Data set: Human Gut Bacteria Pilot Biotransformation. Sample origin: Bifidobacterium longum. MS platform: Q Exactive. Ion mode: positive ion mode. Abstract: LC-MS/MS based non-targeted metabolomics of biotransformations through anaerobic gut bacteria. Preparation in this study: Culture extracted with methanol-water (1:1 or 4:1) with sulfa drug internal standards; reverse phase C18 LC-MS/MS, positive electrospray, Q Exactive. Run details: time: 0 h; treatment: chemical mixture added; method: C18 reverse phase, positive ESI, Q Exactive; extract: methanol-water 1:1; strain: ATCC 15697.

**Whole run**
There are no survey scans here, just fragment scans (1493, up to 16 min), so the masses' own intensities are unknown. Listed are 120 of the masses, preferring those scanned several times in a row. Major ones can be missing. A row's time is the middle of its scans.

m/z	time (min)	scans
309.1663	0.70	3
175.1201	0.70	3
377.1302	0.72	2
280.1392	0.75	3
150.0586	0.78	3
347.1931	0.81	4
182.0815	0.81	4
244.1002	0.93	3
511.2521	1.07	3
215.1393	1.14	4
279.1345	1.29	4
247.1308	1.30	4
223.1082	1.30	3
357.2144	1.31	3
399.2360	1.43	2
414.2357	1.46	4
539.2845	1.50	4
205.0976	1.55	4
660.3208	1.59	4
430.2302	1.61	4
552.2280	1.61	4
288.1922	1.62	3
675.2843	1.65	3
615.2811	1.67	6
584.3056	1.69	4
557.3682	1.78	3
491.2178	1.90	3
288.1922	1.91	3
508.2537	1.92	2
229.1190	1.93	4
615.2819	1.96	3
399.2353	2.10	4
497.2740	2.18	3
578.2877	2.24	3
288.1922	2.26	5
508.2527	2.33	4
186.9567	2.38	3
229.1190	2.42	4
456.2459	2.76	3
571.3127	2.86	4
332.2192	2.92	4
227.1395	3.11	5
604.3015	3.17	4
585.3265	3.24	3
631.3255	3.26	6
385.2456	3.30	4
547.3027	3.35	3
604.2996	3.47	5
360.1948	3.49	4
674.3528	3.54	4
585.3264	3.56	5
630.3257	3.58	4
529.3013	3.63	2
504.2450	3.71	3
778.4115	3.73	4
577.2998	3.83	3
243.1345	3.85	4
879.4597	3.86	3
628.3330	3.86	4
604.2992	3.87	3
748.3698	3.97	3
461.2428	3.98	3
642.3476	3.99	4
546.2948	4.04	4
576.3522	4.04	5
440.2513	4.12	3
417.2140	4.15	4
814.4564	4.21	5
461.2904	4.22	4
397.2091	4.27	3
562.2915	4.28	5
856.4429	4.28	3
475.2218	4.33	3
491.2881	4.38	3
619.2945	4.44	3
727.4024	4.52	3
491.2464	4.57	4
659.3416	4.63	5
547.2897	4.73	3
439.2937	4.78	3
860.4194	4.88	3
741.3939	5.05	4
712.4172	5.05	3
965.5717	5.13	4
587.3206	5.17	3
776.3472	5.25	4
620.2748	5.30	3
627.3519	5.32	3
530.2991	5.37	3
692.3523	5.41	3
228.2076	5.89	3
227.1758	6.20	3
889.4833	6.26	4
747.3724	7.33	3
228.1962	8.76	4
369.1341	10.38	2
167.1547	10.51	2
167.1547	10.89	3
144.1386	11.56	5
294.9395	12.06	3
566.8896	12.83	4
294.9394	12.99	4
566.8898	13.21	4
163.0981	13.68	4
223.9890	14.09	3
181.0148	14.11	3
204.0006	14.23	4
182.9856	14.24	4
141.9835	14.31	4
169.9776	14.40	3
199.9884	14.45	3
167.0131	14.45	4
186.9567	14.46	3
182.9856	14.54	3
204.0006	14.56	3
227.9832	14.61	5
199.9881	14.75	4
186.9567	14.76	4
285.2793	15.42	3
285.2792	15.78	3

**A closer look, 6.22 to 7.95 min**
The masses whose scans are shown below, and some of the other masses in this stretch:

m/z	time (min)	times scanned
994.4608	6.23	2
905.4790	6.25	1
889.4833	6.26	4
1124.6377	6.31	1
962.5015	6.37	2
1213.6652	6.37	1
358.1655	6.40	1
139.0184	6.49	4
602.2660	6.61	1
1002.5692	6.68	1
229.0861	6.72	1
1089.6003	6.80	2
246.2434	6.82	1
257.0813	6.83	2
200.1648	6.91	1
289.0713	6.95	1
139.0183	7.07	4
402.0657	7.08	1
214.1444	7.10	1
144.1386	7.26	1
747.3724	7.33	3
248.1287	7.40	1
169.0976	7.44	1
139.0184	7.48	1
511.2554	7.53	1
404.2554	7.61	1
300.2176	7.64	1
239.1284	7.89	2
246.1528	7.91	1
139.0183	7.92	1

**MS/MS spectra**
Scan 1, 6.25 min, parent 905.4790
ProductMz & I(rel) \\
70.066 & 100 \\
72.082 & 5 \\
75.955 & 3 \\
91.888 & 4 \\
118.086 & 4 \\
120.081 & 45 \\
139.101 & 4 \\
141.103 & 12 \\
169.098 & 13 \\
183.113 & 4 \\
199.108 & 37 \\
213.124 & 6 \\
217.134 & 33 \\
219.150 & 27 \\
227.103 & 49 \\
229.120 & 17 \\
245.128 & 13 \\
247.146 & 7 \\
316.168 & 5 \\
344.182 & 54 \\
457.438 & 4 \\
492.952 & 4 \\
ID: [M+H]+ of C46H64N8O11; probably CC(NC(=O)C(NC(=O)C(N)Cc1ccccc1)C(C)C)C(=O)N1CCCC1C(=O)NC(Cc1ccccc1)C(=O)N1CCCC1C(=O)NC(CCC(=O)O)C(=O)NC(C(=O)O)C(C)C or a near isomer. (p = 0.74).
Fragment ions:
70.066 C4H8N+
72.082 C4H10N+
120.081 C8H10N+
141.103 C7H13N2O+
169.098 C8H13N2O2+
199.108 C9H15N2O3+
213.124 C10H17N2O3+
217.134 C13H17N2O+
219.150 C13H19N2O+
227.103 C10H15N2O4+
245.128 C14H17N2O2+
247.146 C14H19N2O2+
344.182 C15H26N3O6+

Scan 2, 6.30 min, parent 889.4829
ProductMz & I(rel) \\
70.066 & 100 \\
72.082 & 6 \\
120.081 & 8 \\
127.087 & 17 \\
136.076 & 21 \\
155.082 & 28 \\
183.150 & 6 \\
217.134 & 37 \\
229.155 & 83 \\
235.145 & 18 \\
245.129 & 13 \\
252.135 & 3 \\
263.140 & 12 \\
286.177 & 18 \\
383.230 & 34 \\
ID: Tentatively CCC(C)C(NC(=O)C1CCCN1C(=O)CNC(=O)C1CCCN1C(=O)C(Cc1ccccc1)NC(=O)C1CCCN1C(=O)C(Cc1ccc(O)cc1)NC(=O)C(N)C(C)C)C(=O)O or a related isomer (C46H64N8O10, [M+H]+). (p = 0.52).
Ranked candidates for C46H64N8O10 [M+H]+:
CCC(C)C(NC(=O)C1CCCN1C(=O)CNC(=O)C1CCCN1C(=O)C(Cc1ccccc1)NC(=O)C1CCCN1C(=O)C(Cc1ccc(O)cc1)NC(=O)C(N)C(C)C)C(=O)O 23%
CCC(C)C(NC(=O)C1CCCN1C(=O)CNC(=O)C1CCCN1C(=O)C(Cc1ccccc1)NC(=O)C1CCCN1C(=O)C(NC(=O)C(N)Cc1ccc(O)cc1)C(C)C)C(=O)O (in silico) 3%
not listed 74%
Fragment ions:
70.066 C4H8N+
72.082 C4H10N+
120.081 C8H10N+
127.087 C6H11N2O+
136.076 C8H10NO+
155.082 C7H11N2O2+
183.150 C10H19N2O+
217.134 C13H17N2O+
229.155 C11H21N2O3+
235.145 C13H19N2O2+
245.129 C14H17N2O2+
263.140 C14H19N2O3+
286.177 C13H24N3O4+

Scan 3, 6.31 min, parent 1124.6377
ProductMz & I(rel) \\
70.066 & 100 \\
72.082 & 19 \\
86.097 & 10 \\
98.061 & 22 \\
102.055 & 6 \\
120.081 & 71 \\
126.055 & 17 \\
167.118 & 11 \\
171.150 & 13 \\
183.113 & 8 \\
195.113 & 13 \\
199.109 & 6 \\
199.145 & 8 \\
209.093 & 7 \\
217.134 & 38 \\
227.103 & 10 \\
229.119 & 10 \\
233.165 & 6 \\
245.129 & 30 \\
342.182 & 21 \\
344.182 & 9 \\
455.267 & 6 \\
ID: Small ions: 171.150 C9H19N2O+, 167.118 C9H15N2O+, 126.055 C6H8NO2+, 120.081 C8H10N+, 102.055 C4H8NO2+, 98.061 C5H8NO+, 86.097 C5H12N+. No confident formula. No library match.

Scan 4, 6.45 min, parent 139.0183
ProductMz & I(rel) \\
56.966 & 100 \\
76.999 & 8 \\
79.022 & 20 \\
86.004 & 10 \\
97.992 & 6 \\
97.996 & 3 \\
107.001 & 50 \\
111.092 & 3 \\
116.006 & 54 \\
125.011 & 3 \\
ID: Probably not a sample metabolite as such: calcium adduct ion, CaC4H7N2O+. A better scan would help confirm this. (p = 0.91)

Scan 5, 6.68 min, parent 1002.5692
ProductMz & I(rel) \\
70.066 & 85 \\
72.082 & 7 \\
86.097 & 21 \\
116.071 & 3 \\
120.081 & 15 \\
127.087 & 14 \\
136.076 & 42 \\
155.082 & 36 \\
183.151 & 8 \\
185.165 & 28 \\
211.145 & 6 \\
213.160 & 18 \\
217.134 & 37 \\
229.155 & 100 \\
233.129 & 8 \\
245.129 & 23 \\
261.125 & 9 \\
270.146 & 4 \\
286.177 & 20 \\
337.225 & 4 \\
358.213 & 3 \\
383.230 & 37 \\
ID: Tentative composition C52H76N9O11+. (p = 0.78).
Fragment ions:
70.066 C4H8N+
72.082 C4H10N+
86.097 C5H12N+
120.081 C8H10N+
127.087 C6H11N2O+
136.076 C8H10NO+
155.082 C7H11N2O2+
183.151 C10H19N2O+
185.165 C10H21N2O+
211.145 C11H19N2O2+
213.160 C11H21N2O2+
217.134 C13H17N2O+
229.155 C11H21N2O3+
233.129 C13H17N2O2+
245.129 C14H17N2O2+
261.125 C14H17N2O3+
286.177 C13H24N3O4+

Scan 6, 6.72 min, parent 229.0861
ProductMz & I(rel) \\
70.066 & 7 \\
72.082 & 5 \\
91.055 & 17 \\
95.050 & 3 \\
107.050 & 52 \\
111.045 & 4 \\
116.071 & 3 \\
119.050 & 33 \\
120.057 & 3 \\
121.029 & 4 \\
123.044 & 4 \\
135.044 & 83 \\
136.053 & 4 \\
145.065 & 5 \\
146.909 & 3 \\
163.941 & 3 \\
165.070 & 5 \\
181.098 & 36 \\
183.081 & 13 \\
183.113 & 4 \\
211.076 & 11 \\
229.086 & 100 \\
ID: Likely O=C1C=C(C=Cc2ccc(O)cc2)C=C(O)C1 (C14H12O3, [M+H]+). (p = 0.74).
Ranked candidates for C14H12O3 [M+H]+:
O=C1C=C(C=Cc2ccc(O)cc2)C=C(O)C1 74%
not listed 26%
Fragment ions:
91.055 C7H7+ benzyl/tropylium
107.050 C7H7O+
111.045 C6H7O2+ (*C1=CC(=O)CC(O)=C1)
119.050 C8H7O+ (*C=Cc1ccc(O)cc1)
121.029 C7H5O2+
123.044 C7H7O2+
135.044 C8H7O2+ (*C=CC1=CC(=O)CC(O)=C1)
145.065 C10H9O+ (C4H4O2 lost)
165.070 C13H9+ (CH2O2 + H2O lost)
183.081 C13H11O+ (CH2O2 lost)
211.076 C14H11O2+ (H2O lost)
229.086 C14H13O3+ precursor

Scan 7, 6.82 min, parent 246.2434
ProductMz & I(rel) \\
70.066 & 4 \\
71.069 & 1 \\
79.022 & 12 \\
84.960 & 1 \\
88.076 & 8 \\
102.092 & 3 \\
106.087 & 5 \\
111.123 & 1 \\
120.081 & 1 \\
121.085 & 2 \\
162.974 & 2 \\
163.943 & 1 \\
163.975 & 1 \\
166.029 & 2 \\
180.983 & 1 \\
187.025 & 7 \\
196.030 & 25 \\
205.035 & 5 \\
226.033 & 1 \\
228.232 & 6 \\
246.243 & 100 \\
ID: Composition C14H32NO2+; not identified further.

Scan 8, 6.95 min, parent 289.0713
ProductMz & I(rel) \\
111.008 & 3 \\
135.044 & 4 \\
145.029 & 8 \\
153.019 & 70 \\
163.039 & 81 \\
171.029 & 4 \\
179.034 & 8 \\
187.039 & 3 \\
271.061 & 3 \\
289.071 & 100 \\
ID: [M+H]+ of C15H12O6; probably Eriodictyol, O=C1CC(c2ccc(O)c(O)c2)Oc2cc(O)cc(O)c21 or a near isomer. (p = 0.89). Likely class: Linear 1,3-diarylpropanoids.
Ranked candidates for C15H12O6 [M+H]+:
Eriodictyol, O=C1CC(c2ccc(O)c(O)c2)Oc2cc(O)cc(O)c21 47%
2',3,4,4',6'-pentahydroxychalcone, O=C(C=Cc1ccc(O)c(O)c1)c1c(O)cc(O)cc1O 22%
not listed 31%
Fragment ions:
135.044 C8H7O2+
145.029 C9H5O2+
153.019 C7H5O4+
163.039 C9H7O3+
171.029 C7H7O5+
179.034 C9H7O4+
187.039 C11H7O3+
289.071 C15H13O6+ precursor

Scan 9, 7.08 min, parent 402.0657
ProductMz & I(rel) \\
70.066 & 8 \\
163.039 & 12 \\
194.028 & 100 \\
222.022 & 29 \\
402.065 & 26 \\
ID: Likely formula C19H15NO7S ([M+H]+, ion C19H16NO7S+). (p = 0.72).
Fragment ions:
70.066 C4H8N+
163.039 C9H7O3+
194.028 C9H8NO2S+
222.022 C10H8NO3S+
402.065 C19H16NO7S+ precursor

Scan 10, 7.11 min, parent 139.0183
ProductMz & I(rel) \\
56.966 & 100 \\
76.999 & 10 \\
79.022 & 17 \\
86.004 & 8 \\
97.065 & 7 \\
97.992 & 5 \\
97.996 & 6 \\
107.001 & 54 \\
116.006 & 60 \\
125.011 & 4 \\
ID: Probably not a sample metabolite as such: calcium adduct ion, CaC4H7N2O+. (p = 0.92)

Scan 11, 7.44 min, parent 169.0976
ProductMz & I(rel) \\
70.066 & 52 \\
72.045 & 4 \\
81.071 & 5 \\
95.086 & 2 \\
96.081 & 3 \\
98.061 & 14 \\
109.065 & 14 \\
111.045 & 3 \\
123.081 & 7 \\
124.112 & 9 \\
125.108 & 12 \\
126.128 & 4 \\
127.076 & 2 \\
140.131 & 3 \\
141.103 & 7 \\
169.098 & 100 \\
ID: Tentatively Cyclo(-Ala-Pro), CC1N=C(O)C2CCCN2C1=O (C8H12N2O2, [M+H]+). (p = 0.58).
Ranked candidates for C8H12N2O2 [M+H]+:
Cyclo(-Ala-Pro), CC1N=C(O)C2CCCN2C1=O 58%
not listed 42%
Fragment ions:
70.066 C4H8N+ (C4H5NO2 lost)
72.045 C3H6NO+ (C5H7NO lost)
81.071 C6H9+ (C2H4N2O2 lost)
96.081 C6H10N+ (C2H3NO2 lost)
98.061 C5H8NO+ (C3H5NO lost)
109.065 C7H9O+ (CH4N2O lost)
111.045 C6H7O2+ (C2H6N2 lost)
125.108 C7H13N2+ (CO2 lost)
141.103 C7H13N2O+ (CO lost)
169.098 C8H13N2O2+ precursor

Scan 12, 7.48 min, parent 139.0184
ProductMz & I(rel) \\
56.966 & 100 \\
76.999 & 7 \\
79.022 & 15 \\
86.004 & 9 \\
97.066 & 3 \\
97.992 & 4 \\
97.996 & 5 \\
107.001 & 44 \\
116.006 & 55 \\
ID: Probably not a sample metabolite as such: calcium adduct ion, CaC4H7N2O+. A better scan would help confirm this. (p = 0.91)

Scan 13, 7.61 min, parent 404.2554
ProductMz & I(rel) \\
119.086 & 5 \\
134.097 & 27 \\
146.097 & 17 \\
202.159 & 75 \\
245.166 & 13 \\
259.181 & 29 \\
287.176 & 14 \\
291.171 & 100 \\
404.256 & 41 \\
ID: Ranked ion formulas (unconfirmed): C22H34N3O4+, score 0.85. The first would be C22H33N3O4 as [M+H]+. Under C22H34N3O4+: peaks explained: 291.171 C16H23N2O3+, 287.176 C17H23N2O2+, 259.181 C16H23N2O+, 245.166 C15H21N2O+, 202.159 C14H20N+, 146.097 C10H12N+, 134.097 C9H12N+, 119.086 C9H11+. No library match.

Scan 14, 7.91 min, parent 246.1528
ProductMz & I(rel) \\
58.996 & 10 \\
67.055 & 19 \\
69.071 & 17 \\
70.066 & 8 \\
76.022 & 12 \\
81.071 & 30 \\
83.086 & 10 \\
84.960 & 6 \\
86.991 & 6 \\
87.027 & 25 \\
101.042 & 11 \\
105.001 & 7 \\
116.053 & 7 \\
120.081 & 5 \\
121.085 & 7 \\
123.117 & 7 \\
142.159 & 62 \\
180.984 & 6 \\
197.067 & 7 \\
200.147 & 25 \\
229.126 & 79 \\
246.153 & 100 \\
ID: Tentatively 2-octyl-1,3-thiazolidine-4-carboxylic acid, CCCCCCCCC1NC(C(=O)O)CS1 (C12H23NO2S, [M+H]+). (p = 0.69).
Ranked candidates for C12H23NO2S [M+H]+:
2-octyl-1,3-thiazolidine-4-carboxylic acid, CCCCCCCCC1NC(C(=O)O)CS1 69%
not listed 31%
Fragment ions:
58.996 C2H3S+
67.055 C5H7+
69.071 C5H9+
70.066 C4H8N+
76.022 C2H6NS+
81.071 C6H9+
83.086 C6H11+
86.991 C3H3OS+
87.027 C4H7S+
101.042 C5H9S+
105.001 C3H5O2S+
116.053 C5H10NS+
120.081 C8H10N+
123.117 C9H15+
142.159 C9H20N+
200.147 C11H22NS+ (CH2O2 lost)
229.126 C12H21O2S+ (NH3 lost)
246.153 C12H24NO2S+ precursor

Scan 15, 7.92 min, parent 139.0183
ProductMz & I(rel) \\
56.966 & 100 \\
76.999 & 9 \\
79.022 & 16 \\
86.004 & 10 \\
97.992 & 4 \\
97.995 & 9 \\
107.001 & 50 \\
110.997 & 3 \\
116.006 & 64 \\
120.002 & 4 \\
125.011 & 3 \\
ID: Probably not a sample metabolite as such: calcium adduct ion, CaC4H7N2O+. (p = 0.92)

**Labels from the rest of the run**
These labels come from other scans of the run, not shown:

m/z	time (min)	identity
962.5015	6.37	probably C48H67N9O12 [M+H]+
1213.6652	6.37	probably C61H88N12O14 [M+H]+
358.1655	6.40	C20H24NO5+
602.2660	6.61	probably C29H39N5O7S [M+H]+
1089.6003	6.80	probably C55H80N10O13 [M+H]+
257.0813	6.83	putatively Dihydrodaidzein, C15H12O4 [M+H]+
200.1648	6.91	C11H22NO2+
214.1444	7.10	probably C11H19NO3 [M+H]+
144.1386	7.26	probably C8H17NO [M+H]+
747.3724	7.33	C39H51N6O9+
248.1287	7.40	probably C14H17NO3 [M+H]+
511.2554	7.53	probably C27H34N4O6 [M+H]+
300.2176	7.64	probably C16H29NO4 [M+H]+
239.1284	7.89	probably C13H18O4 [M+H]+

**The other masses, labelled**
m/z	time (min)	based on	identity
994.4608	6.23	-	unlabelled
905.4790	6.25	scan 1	likely CC(NC(=O)C(NC(=O)C(N)Cc1ccccc1)C(C)C)C(=O)N1CCCC1C(=O)NC(Cc1ccccc1)C(=O)N1CCCC1C(=O)NC(CCC(=O)O)C(=O)NC(C(=O)O)C(C)C or an isomer, C46H64N8O11 [M+H]+
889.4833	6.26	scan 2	tentatively CCC(C)C(NC(=O)C1CCCN1C(=O)CNC(=O)C1CCCN1C(=O)C(Cc1ccccc1)NC(=O)C1CCCN1C(=O)C(Cc1ccc(O)cc1)NC(=O)C(N)C(C)C)C(=O)O or an isomer, C46H64N8O10 [M+H]+
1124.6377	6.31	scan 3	unlabelled
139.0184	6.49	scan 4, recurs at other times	probably a calcium adduct ion (perhaps background, or a peak's tail)
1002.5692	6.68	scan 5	tentatively C52H76N9O11+
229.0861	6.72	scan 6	likely O=C1C=C(C=Cc2ccc(O)cc2)C=C(O)C1, C14H12O3 [M+H]+
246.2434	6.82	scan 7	probably C14H32NO2+
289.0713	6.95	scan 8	likely Eriodictyol or an isomer, C15H12O6 [M+H]+
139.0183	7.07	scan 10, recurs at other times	probably a calcium adduct ion (perhaps background, or a peak's tail)
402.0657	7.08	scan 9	probably C19H15NO7S [M+H]+
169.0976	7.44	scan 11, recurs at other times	tentatively Cyclo(-Ala-Pro), C8H12N2O2 [M+H]+ (perhaps background, or a peak's tail)
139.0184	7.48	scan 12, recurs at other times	probably a calcium adduct ion (perhaps background, or a peak's tail)
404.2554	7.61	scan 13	unlabelled
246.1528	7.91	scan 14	tentatively 2-octyl-1,3-thiazolidine-4-carboxylic acid, C12H23NO2S [M+H]+
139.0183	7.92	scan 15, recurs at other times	probably a calcium adduct ion (perhaps background, or a peak's tail)